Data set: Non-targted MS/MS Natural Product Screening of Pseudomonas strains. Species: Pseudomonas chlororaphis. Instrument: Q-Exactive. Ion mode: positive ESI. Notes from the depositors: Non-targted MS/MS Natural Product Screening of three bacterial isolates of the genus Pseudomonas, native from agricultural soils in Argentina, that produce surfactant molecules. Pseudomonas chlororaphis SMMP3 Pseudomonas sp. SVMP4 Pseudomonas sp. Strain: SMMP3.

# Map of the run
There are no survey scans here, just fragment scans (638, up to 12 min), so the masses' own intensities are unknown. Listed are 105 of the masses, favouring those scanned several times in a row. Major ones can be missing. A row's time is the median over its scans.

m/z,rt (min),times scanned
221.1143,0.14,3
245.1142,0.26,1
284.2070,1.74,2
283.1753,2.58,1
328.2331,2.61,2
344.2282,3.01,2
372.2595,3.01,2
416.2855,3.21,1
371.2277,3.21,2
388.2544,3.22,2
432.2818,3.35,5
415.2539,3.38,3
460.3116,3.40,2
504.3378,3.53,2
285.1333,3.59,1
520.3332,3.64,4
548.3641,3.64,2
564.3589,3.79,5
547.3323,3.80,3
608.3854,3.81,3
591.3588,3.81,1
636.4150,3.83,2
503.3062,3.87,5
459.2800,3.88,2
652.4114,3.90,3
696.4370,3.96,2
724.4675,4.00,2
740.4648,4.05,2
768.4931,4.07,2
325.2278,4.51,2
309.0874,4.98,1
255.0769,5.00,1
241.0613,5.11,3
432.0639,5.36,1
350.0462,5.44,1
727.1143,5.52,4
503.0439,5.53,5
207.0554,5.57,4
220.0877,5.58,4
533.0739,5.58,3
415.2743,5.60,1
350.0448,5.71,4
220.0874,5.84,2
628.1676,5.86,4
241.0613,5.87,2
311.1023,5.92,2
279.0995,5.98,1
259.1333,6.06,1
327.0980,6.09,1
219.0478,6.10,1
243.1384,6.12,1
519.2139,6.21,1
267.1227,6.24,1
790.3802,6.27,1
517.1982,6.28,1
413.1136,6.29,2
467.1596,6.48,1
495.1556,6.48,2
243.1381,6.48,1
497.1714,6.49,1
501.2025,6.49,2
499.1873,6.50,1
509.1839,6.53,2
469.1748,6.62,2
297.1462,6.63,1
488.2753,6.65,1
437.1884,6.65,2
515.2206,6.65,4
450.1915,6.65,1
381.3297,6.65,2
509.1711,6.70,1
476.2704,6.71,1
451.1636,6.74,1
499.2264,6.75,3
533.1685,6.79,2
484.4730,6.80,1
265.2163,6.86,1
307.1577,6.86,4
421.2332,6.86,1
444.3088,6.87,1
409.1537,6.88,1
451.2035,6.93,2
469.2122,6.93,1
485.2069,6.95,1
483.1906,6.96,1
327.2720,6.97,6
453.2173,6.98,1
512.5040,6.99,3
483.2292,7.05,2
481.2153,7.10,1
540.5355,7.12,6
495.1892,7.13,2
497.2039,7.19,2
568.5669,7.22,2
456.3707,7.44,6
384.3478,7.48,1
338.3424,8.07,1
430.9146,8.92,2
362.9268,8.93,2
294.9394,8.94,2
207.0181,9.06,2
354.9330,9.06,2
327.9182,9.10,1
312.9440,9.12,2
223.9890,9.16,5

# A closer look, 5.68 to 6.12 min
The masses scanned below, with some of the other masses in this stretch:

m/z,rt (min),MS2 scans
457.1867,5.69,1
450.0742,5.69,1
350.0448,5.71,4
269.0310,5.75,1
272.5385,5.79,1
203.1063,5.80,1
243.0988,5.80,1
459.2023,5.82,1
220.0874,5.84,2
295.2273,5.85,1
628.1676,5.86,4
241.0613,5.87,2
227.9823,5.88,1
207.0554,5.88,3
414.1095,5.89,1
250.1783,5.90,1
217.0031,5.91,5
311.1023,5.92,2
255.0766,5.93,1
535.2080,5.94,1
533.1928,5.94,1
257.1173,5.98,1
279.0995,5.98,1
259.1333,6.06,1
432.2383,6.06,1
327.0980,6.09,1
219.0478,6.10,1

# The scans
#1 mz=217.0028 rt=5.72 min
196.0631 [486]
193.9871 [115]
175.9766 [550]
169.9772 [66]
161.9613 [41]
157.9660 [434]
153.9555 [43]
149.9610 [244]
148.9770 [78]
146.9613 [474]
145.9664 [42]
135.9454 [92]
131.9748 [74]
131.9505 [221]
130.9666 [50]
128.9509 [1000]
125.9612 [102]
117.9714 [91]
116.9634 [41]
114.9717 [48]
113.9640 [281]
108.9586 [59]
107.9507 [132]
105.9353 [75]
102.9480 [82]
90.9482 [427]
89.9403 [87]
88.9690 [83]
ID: Reads as inorganic or metal-containing ion. Confidence 0.80.

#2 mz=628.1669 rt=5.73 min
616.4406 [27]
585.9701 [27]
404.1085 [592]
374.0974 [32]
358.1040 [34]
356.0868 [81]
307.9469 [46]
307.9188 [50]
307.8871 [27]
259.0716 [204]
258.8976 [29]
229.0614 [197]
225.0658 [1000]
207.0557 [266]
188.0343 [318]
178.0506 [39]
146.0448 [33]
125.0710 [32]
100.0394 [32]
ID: Best ion formula, uncertain: C31H26N5O10+. Confidence 0.58.
Annotated peaks:
- 259.0716: C13H11N2O4+
- 229.0614: C12H9N2O3+
- 225.0658: C13H9N2O2+
- 207.0557: C13H7N2O+
- 188.0343: C10H6NO3+

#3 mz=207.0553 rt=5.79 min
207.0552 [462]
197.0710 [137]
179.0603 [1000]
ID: [M+H-H2O]+ of C13H8N2O2: phenazine-1-carboxylic acid, O=C(O)c1cccc2nc3ccccc3nc12. Confidence 0.96.
Annotated peaks:
- 207.0552: C13H7N2O+ precursor
- 179.0603: C12H7N2+ (CO lost)
Chance of each structure for C13H8N2O2 [M+H-H2O]+:
- phenazine-1-carboxylic acid, O=C(O)c1cccc2nc3ccccc3nc12 (96%)
- other (4%)

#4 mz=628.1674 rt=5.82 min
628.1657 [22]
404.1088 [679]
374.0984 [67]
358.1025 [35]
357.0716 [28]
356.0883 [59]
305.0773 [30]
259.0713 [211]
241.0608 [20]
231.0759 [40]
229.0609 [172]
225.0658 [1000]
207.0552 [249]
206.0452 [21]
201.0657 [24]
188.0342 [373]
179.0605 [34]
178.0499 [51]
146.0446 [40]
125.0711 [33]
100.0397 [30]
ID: Best ion formula, uncertain: C31H26N5O10+. Confidence 0.58.
Annotated peaks:
- 628.1657: C31H26N5O10+ precursor
- 356.0883: C17H14N3O6+
- 229.0609: C12H9N2O3+
- 225.0658: C13H9N2O2+
- 207.0552: C13H7N2O+
- 188.0342: C10H6NO3+
- 178.0499: C9H8NO3+
- 146.0446: C5H8NO4+

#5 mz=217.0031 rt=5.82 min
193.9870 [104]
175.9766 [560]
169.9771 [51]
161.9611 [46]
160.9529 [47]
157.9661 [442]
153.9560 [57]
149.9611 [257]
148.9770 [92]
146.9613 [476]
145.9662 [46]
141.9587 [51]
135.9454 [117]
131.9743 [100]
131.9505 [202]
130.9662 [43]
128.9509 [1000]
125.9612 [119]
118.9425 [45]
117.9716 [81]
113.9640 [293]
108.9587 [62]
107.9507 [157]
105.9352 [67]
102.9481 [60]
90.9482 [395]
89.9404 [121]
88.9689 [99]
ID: Reads as inorganic or metal-containing ion. Confidence 0.80.

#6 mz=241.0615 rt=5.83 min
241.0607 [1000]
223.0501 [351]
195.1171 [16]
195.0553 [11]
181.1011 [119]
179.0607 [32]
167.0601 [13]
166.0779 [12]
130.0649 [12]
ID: Likely formula C13H8N2O3 ([M+H]+, ion C13H9N2O3+). Confidence 0.98.
Annotated peaks:
- 241.0607: C13H9N2O3+ precursor
- 223.0501: C13H7N2O2+ (H2O lost)
- 179.0607: C12H7N2+ (CH2O3 lost)
Chance of each structure for C13H8N2O3 [M+H]+:
- 2-Hydroxyphenanzine-1-Carboxylic acid, O=C(O)c1c2[nH]c3ccccc3nc-2ccc1=O (19%)
- 6-hydroxyphenazine-1-carboxylic acid, O=C(O)c1cccc2nc3c(O)cccc3nc12 (16%)
- 1,4-DPCA, O=C(O)c1c[nH]c2c(ccc3cccnc32)c1=O (7%)
- other (58%)

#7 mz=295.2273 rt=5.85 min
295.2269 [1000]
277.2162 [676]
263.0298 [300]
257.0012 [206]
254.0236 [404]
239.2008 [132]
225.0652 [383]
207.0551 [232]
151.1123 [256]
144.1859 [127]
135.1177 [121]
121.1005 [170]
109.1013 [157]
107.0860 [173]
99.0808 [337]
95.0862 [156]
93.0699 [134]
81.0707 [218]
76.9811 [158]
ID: Ion formula C18H31O3+; adduct and structure open. Confidence 0.98.
Annotated peaks:
- 295.2269: C18H31O3+ precursor
- 277.2162: C18H29O2+ (H2O lost)
- 239.2008: C15H27O2+ (C3H4O lost)
- 151.1123: C10H15O+ (C8H16O2 lost)
- 135.1177: C10H15+ (C8H16O3 lost)
- 109.1013: C8H13+ (C10H18O3 lost)
- 107.0860: C8H11+ (C10H20O3 lost)
- 99.0808: C6H11O+ (C12H20O2 lost)
- 95.0862: C7H11+
- 93.0699: C7H9+
- 81.0707: C6H9+

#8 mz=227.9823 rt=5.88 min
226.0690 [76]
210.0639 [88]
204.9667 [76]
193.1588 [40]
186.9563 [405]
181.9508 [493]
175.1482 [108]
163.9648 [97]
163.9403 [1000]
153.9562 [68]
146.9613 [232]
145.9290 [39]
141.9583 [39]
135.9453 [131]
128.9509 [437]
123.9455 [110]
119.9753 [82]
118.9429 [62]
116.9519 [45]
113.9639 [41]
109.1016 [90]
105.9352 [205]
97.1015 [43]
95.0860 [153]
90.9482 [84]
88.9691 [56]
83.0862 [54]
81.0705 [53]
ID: Reads as inorganic or metal-containing ion. Confidence 0.80.

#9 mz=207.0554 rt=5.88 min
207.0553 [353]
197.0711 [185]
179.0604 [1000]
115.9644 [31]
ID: [M+H-H2O]+ of C13H8N2O2: phenazine-1-carboxylic acid, O=C(O)c1cccc2nc3ccccc3nc12. Confidence 0.96.
Annotated peaks:
- 207.0553: C13H7N2O+ precursor
- 179.0604: C12H7N2+ (CO lost)
Chance of each structure for C13H8N2O2 [M+H-H2O]+:
- phenazine-1-carboxylic acid, O=C(O)c1cccc2nc3ccccc3nc12 (96%)
- other (4%)

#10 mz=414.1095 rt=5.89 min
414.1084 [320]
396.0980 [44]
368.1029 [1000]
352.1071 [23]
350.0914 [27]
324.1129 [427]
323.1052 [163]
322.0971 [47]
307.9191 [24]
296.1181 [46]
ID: Best ion formula, uncertain: C23H16N3O5+. Confidence 0.75.
Annotated peaks:
- 414.1084: C23H16N3O5+ precursor
- 396.0980: C23H14N3O4+ (H2O lost)
- 368.1029: C22H14N3O3+ (CH2O2 lost)
- 323.1052: C21H13N3O+•
- 296.1181: C20H14N3+ (C3H2O5 lost)
Chance of each structure for C23H15N3O5 [M+H]+:
- Cc1ccc2nc(C(C#N)=Cc3ccc(-c4cc(C(=O)O)cc(C(=O)O)c4)o3)[nH]c2c1 (6%)
- O=C(O)c1cccc(-c2cc(-c3ccc(O)cc3)cc(-c3cccc(C(=O)O)n3)n2)n1 (4%)
- other (90%)

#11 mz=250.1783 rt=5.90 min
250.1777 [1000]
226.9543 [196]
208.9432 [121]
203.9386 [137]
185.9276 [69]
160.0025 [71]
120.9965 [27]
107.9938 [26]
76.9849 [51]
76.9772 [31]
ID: Reads as inorganic or metal-containing ion. Confidence 0.80.

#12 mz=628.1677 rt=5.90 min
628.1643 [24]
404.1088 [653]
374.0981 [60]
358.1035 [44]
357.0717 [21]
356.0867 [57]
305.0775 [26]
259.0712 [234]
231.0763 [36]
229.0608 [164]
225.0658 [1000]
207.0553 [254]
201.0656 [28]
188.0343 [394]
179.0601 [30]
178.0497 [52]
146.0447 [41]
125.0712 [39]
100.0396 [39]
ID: Best ion formula, uncertain: C31H26N5O10+. Confidence 0.58.
Annotated peaks:
- 628.1643: C31H26N5O10+ precursor
- 358.1035: C17H16N3O6+
- 259.0712: C11H9N5O3+•
- 229.0608: C12H9N2O3+
- 225.0658: C13H9N2O2+
- 207.0553: C13H7N2O+
- 188.0343: C10H6NO3+
- 178.0497: C9H8NO3+
- 146.0447: C5H8NO4+

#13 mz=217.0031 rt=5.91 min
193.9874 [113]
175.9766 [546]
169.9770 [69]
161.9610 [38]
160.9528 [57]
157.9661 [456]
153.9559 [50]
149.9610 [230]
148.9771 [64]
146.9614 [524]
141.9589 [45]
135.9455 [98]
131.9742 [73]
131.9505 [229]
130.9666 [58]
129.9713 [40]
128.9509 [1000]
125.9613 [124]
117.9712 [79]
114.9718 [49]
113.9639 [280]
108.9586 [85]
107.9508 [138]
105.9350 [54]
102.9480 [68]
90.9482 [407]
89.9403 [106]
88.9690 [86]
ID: Reads as inorganic or metal-containing ion. Confidence 0.80.

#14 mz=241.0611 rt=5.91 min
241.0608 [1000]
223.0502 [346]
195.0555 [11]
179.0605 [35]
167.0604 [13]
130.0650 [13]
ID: Ion formula C13H9N2O3+; adduct and structure open. Confidence 1.00. Class: Diazanaphthalenes.
Annotated peaks:
- 241.0608: C13H9N2O3+ precursor
- 223.0502: C13H7N2O2+ (H2O lost)
- 179.0605: C12H7N2+ (CH2O3 lost)

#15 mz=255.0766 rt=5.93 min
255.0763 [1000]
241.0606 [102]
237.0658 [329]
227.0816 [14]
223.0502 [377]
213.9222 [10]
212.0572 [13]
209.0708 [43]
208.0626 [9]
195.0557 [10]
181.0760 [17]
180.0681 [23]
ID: Likely formula C14H10N2O3 ([M+H]+, ion C14H11N2O3+). Confidence 0.98. Class: Diazanaphthalenes.
Annotated peaks:
- 255.0763: C14H11N2O3+ precursor
- 237.0658: C14H9N2O2+ (H2O lost)
- 223.0502: C13H7N2O2+ (CH4O lost)
- 209.0708: C13H9N2O+ (CH2O2 lost)
- 181.0760: C12H9N2+ (C2H2O3 lost)
Chance of each structure for C14H10N2O3 [M+H]+:
- 6-methoxyphenazine-1-carboxylic acid, COc1cccc2nc3c(C(=O)O)cccc3nc12 (38%)
- 4-methoxyphenazine-1-carboxylic acid, COc1ccc(C(=O)O)c2nc3ccccc3nc12 (6%)
- 2-methoxy-1-phenazinecarboxylic acid, COc1ccc2nc3ccccc3nc2c1C(=O)O (4%)
- 9-methoxyphenazine-1-carboxylic acid, COc1cccc2nc3cccc(C(=O)O)c3nc12 (3%)
- other (49%)

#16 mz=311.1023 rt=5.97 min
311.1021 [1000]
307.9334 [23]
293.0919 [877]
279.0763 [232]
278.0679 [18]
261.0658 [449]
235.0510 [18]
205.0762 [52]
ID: Likely formula C17H14N2O4 ([M+H]+, ion C17H15N2O4+).

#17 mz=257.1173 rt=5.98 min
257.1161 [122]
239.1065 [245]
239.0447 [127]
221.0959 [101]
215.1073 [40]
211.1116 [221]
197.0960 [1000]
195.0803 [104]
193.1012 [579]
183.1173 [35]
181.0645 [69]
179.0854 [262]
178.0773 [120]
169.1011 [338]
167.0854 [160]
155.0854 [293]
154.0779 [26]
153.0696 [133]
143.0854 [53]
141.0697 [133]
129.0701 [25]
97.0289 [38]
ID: Ion formula C16H17O3+; adduct and structure open. Confidence 1.00.
Annotated peaks:
- 257.1161: C16H17O3+ precursor
- 239.1065: C16H15O2+ (H2O lost)
- 221.0959: C16H13O+ (2 H2O lost)
- 215.1073: C14H15O2+ (C2H2O lost)
- 211.1116: C15H15O+ (CH2O2 lost)
- 197.0960: C14H13O+ (C2H4O2 lost)
- 195.0803: C14H11O+ (C2H6O2 lost)
- 193.1012: C15H13+ (CH2O2 + H2O lost)
- 181.0645: C13H9O+ (C3H8O2 lost)
- 179.0854: C14H11+ (C2H6O3 lost)
- 169.1011: C13H13+ (C3H4O3 lost)
- 167.0854: C13H11+ (C3H6O3 lost)
- 155.0854: C12H11+ (C4H6O3 lost)
- 153.0696: C12H9+ (C4H8O3 lost)
- 143.0854: C11H11+ (C5H6O3 lost)
- 141.0697: C11H9+ (C5H8O3 lost)
Chance of each structure:
- 2-(6-oxo-7,8,9,10-tetrahydrophenanthren-8a-yl)acetic acid, O=C(O)CC12CCC(=O)C=C1c1ccccc1CC2 as [M+H]+ (7%)
- 3-[1-(2-carboxyethyl)-4H-naphthalen-1-yl]propanoic acid, O=C(O)CCC1(CCC(=O)O)C=CCc2ccccc21 as [M+H-H2O]+ (4%)
- 2-(4-methyl-1,2-dihydrobenzo[f]isochromen-4-yl)acetic acid, CC1(CC(=O)O)OCCc2c1ccc1ccccc21 as [M+H]+ (4%)
- O=C(O)CC1CC2CCc3ccccc3C2=CC1=O as [M+H]+ (3%)
- other (82%)

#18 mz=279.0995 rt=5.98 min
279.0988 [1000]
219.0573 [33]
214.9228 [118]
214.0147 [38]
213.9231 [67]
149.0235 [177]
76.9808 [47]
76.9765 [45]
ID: Ion formula C16H16NaO3+; adduct and structure open. This ion alone may not settle the call.

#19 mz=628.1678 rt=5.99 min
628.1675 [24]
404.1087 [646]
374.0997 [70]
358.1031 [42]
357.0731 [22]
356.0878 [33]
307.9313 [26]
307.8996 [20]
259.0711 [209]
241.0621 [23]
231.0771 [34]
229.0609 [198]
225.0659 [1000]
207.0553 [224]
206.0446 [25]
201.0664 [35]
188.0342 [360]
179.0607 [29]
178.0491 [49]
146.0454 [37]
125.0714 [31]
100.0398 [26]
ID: Best ion formula, uncertain: C31H26N5O10+. Confidence 0.58.
Annotated peaks:
- 628.1675: C31H26N5O10+ precursor
- 374.0997: C17H16N3O7+
- 259.0711: C11H9N5O3+•
- 229.0609: C12H9N2O3+
- 225.0659: C13H9N2O2+
- 207.0553: C13H7N2O+
- 188.0342: C10H6NO3+

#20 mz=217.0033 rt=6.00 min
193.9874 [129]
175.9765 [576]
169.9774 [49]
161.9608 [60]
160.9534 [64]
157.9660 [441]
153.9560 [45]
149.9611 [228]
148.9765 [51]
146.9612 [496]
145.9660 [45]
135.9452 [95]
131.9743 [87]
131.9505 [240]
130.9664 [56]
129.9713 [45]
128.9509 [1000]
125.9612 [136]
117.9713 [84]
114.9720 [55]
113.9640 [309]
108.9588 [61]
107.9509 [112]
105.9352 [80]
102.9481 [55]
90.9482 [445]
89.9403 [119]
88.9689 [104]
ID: Reads as inorganic or metal-containing ion. Confidence 0.80.

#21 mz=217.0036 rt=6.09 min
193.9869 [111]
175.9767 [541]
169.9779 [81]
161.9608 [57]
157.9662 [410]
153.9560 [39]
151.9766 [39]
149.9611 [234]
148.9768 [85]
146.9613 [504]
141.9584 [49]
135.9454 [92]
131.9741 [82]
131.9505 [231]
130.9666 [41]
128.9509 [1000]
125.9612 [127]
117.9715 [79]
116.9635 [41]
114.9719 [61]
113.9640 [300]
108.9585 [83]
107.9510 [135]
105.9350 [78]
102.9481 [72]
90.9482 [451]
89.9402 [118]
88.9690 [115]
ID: Reads as inorganic or metal-containing ion. Confidence 0.80.

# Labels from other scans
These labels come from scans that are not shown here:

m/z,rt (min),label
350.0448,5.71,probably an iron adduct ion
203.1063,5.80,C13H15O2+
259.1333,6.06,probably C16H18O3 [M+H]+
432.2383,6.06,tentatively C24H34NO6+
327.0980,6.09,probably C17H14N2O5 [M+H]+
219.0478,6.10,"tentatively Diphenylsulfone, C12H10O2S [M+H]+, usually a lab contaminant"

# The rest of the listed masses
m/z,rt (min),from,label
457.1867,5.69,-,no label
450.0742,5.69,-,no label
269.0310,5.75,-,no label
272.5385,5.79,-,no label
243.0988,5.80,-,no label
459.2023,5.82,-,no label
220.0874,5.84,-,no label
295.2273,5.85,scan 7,C18H31O3+
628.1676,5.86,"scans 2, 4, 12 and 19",tentatively C31H26N5O10+
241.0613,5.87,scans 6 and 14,probably C13H8N2O3 [M+H]+
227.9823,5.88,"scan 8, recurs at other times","probably an inorganic or metal-containing ion (perhaps background, or a peak's tail)"
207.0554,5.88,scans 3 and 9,"phenazine-1-carboxylic acid, C13H8N2O2 [M+H-H2O]+"
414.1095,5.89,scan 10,tentatively C23H16N3O5+
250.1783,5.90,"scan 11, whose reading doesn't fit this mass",no label
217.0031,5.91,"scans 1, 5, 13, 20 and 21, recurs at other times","probably an inorganic or metal-containing ion (perhaps background, or a peak's tail)"
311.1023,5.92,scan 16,probably C17H14N2O4 [M+H]+
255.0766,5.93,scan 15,probably C14H10N2O3 [M+H]+
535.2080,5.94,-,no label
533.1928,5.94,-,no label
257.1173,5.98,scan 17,C16H17O3+
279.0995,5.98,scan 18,probably C16H16NaO3+